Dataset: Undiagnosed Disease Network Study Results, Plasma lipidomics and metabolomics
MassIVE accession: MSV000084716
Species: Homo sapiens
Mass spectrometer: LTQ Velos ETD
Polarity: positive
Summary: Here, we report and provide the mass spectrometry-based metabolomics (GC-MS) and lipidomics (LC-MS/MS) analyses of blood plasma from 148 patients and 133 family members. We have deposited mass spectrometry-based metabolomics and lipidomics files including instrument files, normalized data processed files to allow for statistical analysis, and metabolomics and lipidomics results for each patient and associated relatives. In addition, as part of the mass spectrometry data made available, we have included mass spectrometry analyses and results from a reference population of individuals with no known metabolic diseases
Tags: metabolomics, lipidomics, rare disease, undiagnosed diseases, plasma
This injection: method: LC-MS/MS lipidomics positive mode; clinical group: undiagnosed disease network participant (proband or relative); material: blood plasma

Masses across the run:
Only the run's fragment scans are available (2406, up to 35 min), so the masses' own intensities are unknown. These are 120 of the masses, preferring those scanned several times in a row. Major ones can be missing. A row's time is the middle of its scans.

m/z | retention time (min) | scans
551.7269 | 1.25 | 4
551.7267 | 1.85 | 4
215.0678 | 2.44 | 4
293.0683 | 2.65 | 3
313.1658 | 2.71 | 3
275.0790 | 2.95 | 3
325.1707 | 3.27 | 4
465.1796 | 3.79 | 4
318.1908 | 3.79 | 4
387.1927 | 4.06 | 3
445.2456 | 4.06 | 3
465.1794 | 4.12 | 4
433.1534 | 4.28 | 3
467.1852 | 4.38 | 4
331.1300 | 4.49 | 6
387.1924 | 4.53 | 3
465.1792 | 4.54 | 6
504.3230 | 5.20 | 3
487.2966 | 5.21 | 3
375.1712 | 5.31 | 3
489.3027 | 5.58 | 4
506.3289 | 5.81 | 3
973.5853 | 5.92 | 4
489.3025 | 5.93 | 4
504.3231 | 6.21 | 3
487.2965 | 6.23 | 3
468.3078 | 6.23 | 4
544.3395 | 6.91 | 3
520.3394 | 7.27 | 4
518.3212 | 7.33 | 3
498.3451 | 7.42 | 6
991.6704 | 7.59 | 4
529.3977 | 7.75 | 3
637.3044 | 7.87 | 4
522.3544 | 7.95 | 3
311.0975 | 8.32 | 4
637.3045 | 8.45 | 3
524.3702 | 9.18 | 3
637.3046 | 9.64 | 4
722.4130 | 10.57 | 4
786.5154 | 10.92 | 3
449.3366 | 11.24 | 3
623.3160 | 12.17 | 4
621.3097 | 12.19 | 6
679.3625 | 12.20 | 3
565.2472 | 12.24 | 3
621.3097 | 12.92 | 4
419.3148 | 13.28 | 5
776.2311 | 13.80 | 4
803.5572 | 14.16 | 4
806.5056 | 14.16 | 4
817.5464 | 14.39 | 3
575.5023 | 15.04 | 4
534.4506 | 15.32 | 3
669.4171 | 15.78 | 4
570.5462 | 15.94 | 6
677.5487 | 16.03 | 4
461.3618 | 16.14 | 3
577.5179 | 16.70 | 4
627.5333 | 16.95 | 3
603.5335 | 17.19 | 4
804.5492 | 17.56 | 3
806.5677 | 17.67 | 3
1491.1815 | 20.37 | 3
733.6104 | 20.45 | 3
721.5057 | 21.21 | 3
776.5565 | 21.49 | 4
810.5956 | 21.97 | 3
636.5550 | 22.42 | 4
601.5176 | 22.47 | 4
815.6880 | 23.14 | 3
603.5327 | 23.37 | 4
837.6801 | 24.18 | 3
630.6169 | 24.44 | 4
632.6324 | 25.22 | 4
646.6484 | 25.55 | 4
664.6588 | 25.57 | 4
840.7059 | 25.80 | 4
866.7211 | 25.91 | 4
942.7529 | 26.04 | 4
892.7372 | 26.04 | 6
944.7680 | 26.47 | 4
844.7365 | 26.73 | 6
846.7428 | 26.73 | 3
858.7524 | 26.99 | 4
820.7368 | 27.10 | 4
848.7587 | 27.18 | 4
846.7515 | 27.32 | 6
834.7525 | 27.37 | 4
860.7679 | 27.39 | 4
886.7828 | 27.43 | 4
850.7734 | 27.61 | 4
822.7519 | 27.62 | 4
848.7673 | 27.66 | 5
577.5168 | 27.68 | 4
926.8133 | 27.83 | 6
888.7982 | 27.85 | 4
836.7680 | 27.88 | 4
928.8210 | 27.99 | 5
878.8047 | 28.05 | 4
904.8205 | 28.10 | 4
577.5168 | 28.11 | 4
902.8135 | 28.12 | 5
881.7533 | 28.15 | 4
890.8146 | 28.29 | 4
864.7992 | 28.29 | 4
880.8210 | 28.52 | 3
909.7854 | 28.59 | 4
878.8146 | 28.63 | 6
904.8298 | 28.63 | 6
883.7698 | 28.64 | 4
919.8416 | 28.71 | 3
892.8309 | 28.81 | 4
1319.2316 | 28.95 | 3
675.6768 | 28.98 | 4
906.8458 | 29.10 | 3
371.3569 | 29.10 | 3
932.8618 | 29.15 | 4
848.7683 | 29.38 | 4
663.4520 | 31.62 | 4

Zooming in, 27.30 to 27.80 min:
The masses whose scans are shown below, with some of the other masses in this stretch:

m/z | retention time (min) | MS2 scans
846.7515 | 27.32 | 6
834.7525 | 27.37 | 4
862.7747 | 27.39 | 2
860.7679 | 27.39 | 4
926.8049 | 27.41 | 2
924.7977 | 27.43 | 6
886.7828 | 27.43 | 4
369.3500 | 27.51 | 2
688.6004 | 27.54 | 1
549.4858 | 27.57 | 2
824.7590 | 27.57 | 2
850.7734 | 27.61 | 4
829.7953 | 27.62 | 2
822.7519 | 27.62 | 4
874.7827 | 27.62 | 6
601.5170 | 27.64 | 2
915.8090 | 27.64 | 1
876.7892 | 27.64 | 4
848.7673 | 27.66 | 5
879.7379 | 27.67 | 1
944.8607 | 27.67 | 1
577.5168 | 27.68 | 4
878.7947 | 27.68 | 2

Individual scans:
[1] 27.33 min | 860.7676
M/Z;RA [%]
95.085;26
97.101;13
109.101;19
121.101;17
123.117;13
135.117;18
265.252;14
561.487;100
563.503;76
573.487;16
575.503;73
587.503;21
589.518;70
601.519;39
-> Lipid: TG 51:3 (C54H98O6, [M+NH4]+). Sum composition; the individual chains are not resolved.
Fragment ions: 601.519: C39H69O4+; 589.518: C38H69O4+; 587.503: C38H67O4+; 575.503: C37H67O4+; 573.487: C37H65O4+; 563.503: C36H67O4+; 561.487: C36H65O4+; 265.252: C18H33O+; 135.117: C10H15+; 123.117: C9H15+; 121.101: C9H13+; 109.101: C8H13+; 97.101: C7H13+; 95.085: C7H11+

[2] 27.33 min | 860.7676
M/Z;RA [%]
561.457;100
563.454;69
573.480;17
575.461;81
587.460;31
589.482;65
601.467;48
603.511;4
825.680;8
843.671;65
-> Tentative composition C54H102NO6+. Some main peaks are unassigned, so the spectrum may be mixed.

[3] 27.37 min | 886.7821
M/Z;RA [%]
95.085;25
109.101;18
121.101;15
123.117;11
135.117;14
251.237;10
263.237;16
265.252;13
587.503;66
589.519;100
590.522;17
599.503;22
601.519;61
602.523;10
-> Lipid: TG 53:4 (C56H100O6, [M+NH4]+).
Fragment ions: 601.519: C39H69O4+; 599.503: C39H67O4+; 589.519: C38H69O4+; 587.503: C38H67O4+; 265.252: C18H33O+; 263.237: C18H31O+; 251.237: C17H31O+; 135.117: C10H15+; 123.117: C9H15+; 121.101: C9H13+; 109.101: C8H13+; 95.085: C7H11+

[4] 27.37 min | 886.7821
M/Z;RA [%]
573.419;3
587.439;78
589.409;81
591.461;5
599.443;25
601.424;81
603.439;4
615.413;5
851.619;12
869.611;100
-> Tentative composition C56H104NO6+. A better scan would help confirm this. Some main peaks are unassigned, so the spectrum may be mixed.

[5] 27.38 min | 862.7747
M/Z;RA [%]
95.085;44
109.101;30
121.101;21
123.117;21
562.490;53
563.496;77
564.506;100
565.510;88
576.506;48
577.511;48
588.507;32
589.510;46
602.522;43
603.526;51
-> Tentative composition C54H102NO6+. The selected precursor is its M+2 isotope peak.

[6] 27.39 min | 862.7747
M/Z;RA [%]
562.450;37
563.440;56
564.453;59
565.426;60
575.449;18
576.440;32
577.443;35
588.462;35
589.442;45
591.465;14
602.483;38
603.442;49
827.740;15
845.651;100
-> Tentative composition C54H102NO6+. The selected precursor is its M+2 isotope peak.

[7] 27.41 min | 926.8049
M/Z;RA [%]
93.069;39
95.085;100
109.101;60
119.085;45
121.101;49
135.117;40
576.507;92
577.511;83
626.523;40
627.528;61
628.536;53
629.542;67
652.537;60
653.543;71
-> Tentative composition C59H106NO6+.

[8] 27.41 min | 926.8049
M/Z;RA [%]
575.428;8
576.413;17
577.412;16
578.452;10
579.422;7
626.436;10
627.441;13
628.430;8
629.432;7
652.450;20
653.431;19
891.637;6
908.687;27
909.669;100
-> Tentative composition C59H106NO6+. The selected precursor is its M+2 isotope peak.

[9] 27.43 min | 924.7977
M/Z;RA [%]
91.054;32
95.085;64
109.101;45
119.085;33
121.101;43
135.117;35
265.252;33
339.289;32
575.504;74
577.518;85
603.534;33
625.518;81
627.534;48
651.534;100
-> Level 3: TG 56:6 | C59H102O6 | [M+NH4]+. Only the total of carbons and double bonds is known.
Fragment ions: 651.534: C43H71O4+; 627.534: C41H71O4+; 625.518: C41H69O4+; 603.534: C39H71O4+; 577.518: C37H69O4+; 575.504: C37H67O4+; 339.289: C21H39O3+; 265.252: C18H33O+; 135.117: C10H15+; 121.101: C9H13+; 119.085: C9H11+; 109.101: C8H13+; 95.085: C7H11+; 91.054: C7H7+

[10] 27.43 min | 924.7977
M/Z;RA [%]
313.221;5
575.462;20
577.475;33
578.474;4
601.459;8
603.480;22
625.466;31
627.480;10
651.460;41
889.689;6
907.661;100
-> Tentative composition C59H106NO6+. Some main peaks are unassigned, so the spectrum may be mixed.

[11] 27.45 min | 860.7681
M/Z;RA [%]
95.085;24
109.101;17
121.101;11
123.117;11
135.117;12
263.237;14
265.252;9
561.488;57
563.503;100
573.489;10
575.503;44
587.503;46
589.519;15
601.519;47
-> triacylglycerol; TG 51:3; C54H98O6; [M+NH4]+. Only the total of carbons and double bonds is known.
Fragment ions: 601.519: C39H69O4+; 589.519: C38H69O4+; 587.503: C38H67O4+; 575.503: C37H67O4+; 573.489: C37H65O4+; 563.503: C36H67O4+; 561.488: C36H65O4+; 265.252: C18H33O+; 263.237: C18H31O+; 135.117: C10H15+; 123.117: C9H15+; 121.101: C9H13+; 109.101: C8H13+; 95.085: C7H11+

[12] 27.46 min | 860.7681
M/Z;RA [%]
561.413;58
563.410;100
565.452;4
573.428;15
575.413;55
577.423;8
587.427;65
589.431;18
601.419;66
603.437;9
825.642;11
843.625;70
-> Tentative composition C54H102NO6+. Some main peaks are unassigned, so the spectrum may be mixed.

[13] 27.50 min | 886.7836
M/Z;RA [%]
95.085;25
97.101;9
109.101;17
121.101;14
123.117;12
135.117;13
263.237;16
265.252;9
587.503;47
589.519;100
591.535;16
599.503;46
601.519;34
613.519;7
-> Level 3: TG 53:4 | C56H100O6 | [M+NH4]+. Only the total of carbons and double bonds is known.
Fragment ions: 613.519: C40H69O4+; 601.519: C39H69O4+; 599.503: C39H67O4+; 591.535: C38H71O4+; 589.519: C38H69O4+; 587.503: C38H67O4+; 265.252: C18H33O+; 263.237: C18H31O+; 135.117: C10H15+; 123.117: C9H15+; 121.101: C9H13+; 109.101: C8H13+; 97.101: C7H13+; 95.085: C7H11+

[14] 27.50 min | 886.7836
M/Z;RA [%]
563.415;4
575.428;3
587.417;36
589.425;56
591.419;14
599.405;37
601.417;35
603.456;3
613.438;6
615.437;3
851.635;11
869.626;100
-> Tentative composition C56H104NO6+. A better scan would help confirm this. Some main peaks are unassigned, so the spectrum may be mixed.

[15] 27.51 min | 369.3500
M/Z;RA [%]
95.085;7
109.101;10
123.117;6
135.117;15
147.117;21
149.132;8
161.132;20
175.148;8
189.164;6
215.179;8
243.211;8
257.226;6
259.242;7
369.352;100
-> The ion is C27H45+. Likely class: Steroids and steroid derivatives.
Fragment ions: 369.352: precursor; 259.242: C19H31+ (C8H14 lost); 257.226: C19H29+ (C8H16 lost); 243.211: C18H27+ (C9H18 lost); 215.179: C16H23+ (C11H22 lost); 189.164: C14H21+ (C13H24 lost); 175.148: C13H19+ (C14H26 lost); 161.132: C12H17+; 149.132: C11H17+; 147.117: C11H15+; 135.117: C10H15+; 123.117: C9H15+; 109.101: C8H13+; 95.085: C7H11+

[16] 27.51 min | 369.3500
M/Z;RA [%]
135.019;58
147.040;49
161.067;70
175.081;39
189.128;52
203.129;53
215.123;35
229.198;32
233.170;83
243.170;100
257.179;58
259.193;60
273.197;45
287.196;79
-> The ion is C27H45+. A better scan would help confirm this. Some main peaks are unassigned, so the spectrum may be mixed.

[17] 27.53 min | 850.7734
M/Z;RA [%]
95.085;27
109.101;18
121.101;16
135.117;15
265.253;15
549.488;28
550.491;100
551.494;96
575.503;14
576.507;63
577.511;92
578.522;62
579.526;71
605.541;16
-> Tentative composition C53H102NO6+. The selected precursor is its M+2 isotope peak.

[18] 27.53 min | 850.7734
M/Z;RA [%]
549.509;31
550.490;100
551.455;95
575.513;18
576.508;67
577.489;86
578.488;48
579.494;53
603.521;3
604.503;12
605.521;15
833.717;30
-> Tentative composition C53H102NO6+. The selected precursor is its M+2 isotope peak.

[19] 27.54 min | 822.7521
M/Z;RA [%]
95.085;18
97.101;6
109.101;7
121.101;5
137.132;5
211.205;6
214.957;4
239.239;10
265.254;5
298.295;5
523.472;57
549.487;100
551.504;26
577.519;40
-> Level 3: TG 48:1 | C51H96O6 | [M+NH4]+.
Fragment ions: 577.519: C37H69O4+; 551.504: C35H67O4+; 549.487: C35H65O4+; 523.472: C33H63O4+; 211.205: C14H27O+; 137.132: C10H17+; 121.101: C9H13+; 109.101: C8H13+; 97.101: C7H13+; 95.085: C7H11+

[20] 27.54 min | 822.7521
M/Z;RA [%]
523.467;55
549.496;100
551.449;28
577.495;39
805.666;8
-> Tentative composition C51H100NO6+. Some main peaks are unassigned, so the spectrum may be mixed.

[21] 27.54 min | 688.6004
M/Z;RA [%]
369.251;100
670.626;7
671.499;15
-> Tentative composition C47H78NO2+. A better scan would help confirm this. Some main peaks are unassigned, so the spectrum may be mixed.

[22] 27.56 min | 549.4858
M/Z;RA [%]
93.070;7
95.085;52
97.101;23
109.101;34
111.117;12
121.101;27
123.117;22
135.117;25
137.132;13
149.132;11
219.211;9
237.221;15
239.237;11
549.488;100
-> The ion is C35H65O4+. Likely class: Glycerolipids.
Fragment ions: 549.488: precursor; 239.237: C16H31O+; 237.221: C16H29O+; 219.211: C16H27+; 149.132: C11H17+; 137.132: C10H17+; 135.117: C10H15+; 123.117: C9H15+; 121.101: C9H13+; 111.117: C8H15+; 109.101: C8H13+; 97.101: C7H13+; 95.085: C7H11+; 93.070: C7H9+

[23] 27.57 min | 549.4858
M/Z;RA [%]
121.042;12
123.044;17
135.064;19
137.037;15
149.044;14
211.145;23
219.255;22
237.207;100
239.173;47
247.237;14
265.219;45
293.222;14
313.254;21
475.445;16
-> The ion is C35H65O4+. A better scan would help confirm this. Some main peaks are unassigned, so the spectrum may be mixed.

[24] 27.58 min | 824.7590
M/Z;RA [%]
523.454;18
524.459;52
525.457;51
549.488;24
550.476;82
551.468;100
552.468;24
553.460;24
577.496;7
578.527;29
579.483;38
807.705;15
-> Tentative composition C51H100NO6+. The selected precursor is its M+2 isotope peak.

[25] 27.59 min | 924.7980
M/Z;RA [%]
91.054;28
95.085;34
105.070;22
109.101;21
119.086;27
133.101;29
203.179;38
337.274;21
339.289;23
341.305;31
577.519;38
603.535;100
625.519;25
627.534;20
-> [M+NH4]+ of TG 56:6, C59H102O6 (rule-based lipid annotation).
Fragment ions: 627.534: C41H71O4+; 625.519: C41H69O4+; 603.535: C39H71O4+; 577.519: C37H69O4+; 341.305: C21H41O3+; 339.289: C21H39O3+; 337.274: C21H37O3+; 203.179: C15H23+; 133.101: C10H13+; 119.086: C9H11+; 109.101: C8H13+; 105.070: C8H9+; 95.085: C7H11+; 91.054: C7H7+

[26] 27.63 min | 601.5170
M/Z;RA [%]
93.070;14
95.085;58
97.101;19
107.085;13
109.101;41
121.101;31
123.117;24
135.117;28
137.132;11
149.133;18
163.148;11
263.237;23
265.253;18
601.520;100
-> Tentative composition C39H69O4+.
Fragment ions: 601.520: precursor; 265.253: C18H33O+; 263.237: C18H31O+; 163.148: C12H19+; 149.133: C11H17+; 137.132: C10H17+; 135.117: C10H15+; 123.117: C9H15+; 121.101: C9H13+; 109.101: C8H13+; 107.085: C8H11+; 97.101: C7H13+; 95.085: C7H11+; 93.070: C7H9+

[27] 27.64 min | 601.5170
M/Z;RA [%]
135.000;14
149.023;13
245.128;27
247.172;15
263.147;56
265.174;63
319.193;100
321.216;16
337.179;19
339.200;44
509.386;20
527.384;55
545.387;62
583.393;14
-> Tentative composition C39H69O4+. A better scan would help confirm this. Some main peaks are unassigned, so the spectrum may be mixed.

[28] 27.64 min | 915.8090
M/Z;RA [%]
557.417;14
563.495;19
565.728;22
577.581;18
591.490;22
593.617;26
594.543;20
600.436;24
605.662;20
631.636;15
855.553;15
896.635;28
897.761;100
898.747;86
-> The ion is C57H107N2O6+. Another ion of the same compound would help confirm this.

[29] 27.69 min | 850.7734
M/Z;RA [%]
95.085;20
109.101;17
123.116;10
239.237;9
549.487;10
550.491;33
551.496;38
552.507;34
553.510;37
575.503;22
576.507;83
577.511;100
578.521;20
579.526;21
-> The ion is C53H102NO6+. The selected precursor is its M+2 isotope peak.

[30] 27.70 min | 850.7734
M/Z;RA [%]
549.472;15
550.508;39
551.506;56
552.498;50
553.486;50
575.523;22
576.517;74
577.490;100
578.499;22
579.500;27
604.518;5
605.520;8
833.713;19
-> Tentative composition C53H102NO6+. The selected precursor is its M+2 isotope peak.

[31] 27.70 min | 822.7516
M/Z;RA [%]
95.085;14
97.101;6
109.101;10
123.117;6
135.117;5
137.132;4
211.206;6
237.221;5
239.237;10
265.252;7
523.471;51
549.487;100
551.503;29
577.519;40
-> triacylglycerol; TG 48:1; C51H96O6; [M+NH4]+. Sum composition; the individual chains are not resolved.
Fragment ions: 577.519: C37H69O4+; 551.503: C35H67O4+; 549.487: C35H65O4+; 523.471: C33H63O4+; 265.252: C18H33O+; 239.237: C16H31O+; 237.221: C16H29O+; 211.206: C14H27O+; 137.132: C10H17+; 135.117: C10H15+; 123.117: C9H15+; 109.101: C8H13+; 97.101: C7H13+; 95.085: C7H11+

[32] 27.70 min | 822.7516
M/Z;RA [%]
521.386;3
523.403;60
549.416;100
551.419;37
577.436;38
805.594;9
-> The ion is C51H100NO6+. A better scan would help confirm this. Some main peaks are unassigned, so the spectrum may be mixed.

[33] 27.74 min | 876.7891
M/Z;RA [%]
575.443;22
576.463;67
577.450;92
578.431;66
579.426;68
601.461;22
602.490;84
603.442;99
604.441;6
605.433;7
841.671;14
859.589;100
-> Tentative composition C55H104NO6+. The selected precursor is its M+2 isotope peak.

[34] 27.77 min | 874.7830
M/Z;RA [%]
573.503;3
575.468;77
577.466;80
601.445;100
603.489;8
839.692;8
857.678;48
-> The ion is C55H104NO6+. A better scan would help confirm this.

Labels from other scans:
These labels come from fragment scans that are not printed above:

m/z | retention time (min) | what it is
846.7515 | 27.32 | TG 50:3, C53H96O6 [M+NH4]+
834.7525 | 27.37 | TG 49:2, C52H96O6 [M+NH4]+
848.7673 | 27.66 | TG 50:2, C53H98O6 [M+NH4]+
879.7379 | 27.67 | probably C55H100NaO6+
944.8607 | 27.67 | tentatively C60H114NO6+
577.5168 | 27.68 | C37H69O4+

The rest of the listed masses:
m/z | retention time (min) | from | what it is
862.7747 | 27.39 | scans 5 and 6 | perhaps an isotope peak of C54H102NO6+
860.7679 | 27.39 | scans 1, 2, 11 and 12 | TG 51:3, C54H98O6 [M+NH4]+
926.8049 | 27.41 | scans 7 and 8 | perhaps an isotope peak of C59H106NO6+
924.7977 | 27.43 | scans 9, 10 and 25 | TG 56:6, C59H102O6 [M+NH4]+
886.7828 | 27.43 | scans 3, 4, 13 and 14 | TG 53:4, C56H100O6 [M+NH4]+
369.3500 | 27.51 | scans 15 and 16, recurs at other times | C27H45+ (perhaps background, or a peak's tail)
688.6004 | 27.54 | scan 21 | tentatively C47H78NO2+ (the spectrum may be mixed)
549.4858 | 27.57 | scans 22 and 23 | C35H65O4+
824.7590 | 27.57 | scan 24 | perhaps an isotope peak of C51H100NO6+
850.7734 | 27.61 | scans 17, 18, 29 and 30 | perhaps an isotope peak of C53H102NO6+
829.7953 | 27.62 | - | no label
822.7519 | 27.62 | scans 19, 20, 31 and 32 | TG 48:1, C51H96O6 [M+NH4]+
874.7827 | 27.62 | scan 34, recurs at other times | probably C55H104NO6+ (perhaps background, or a peak's tail)
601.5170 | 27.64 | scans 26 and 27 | tentatively C39H69O4+
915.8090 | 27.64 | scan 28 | probably C57H107N2O6+
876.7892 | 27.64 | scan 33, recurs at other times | perhaps an isotope peak of C55H104NO6+ (perhaps background, or a peak's tail)
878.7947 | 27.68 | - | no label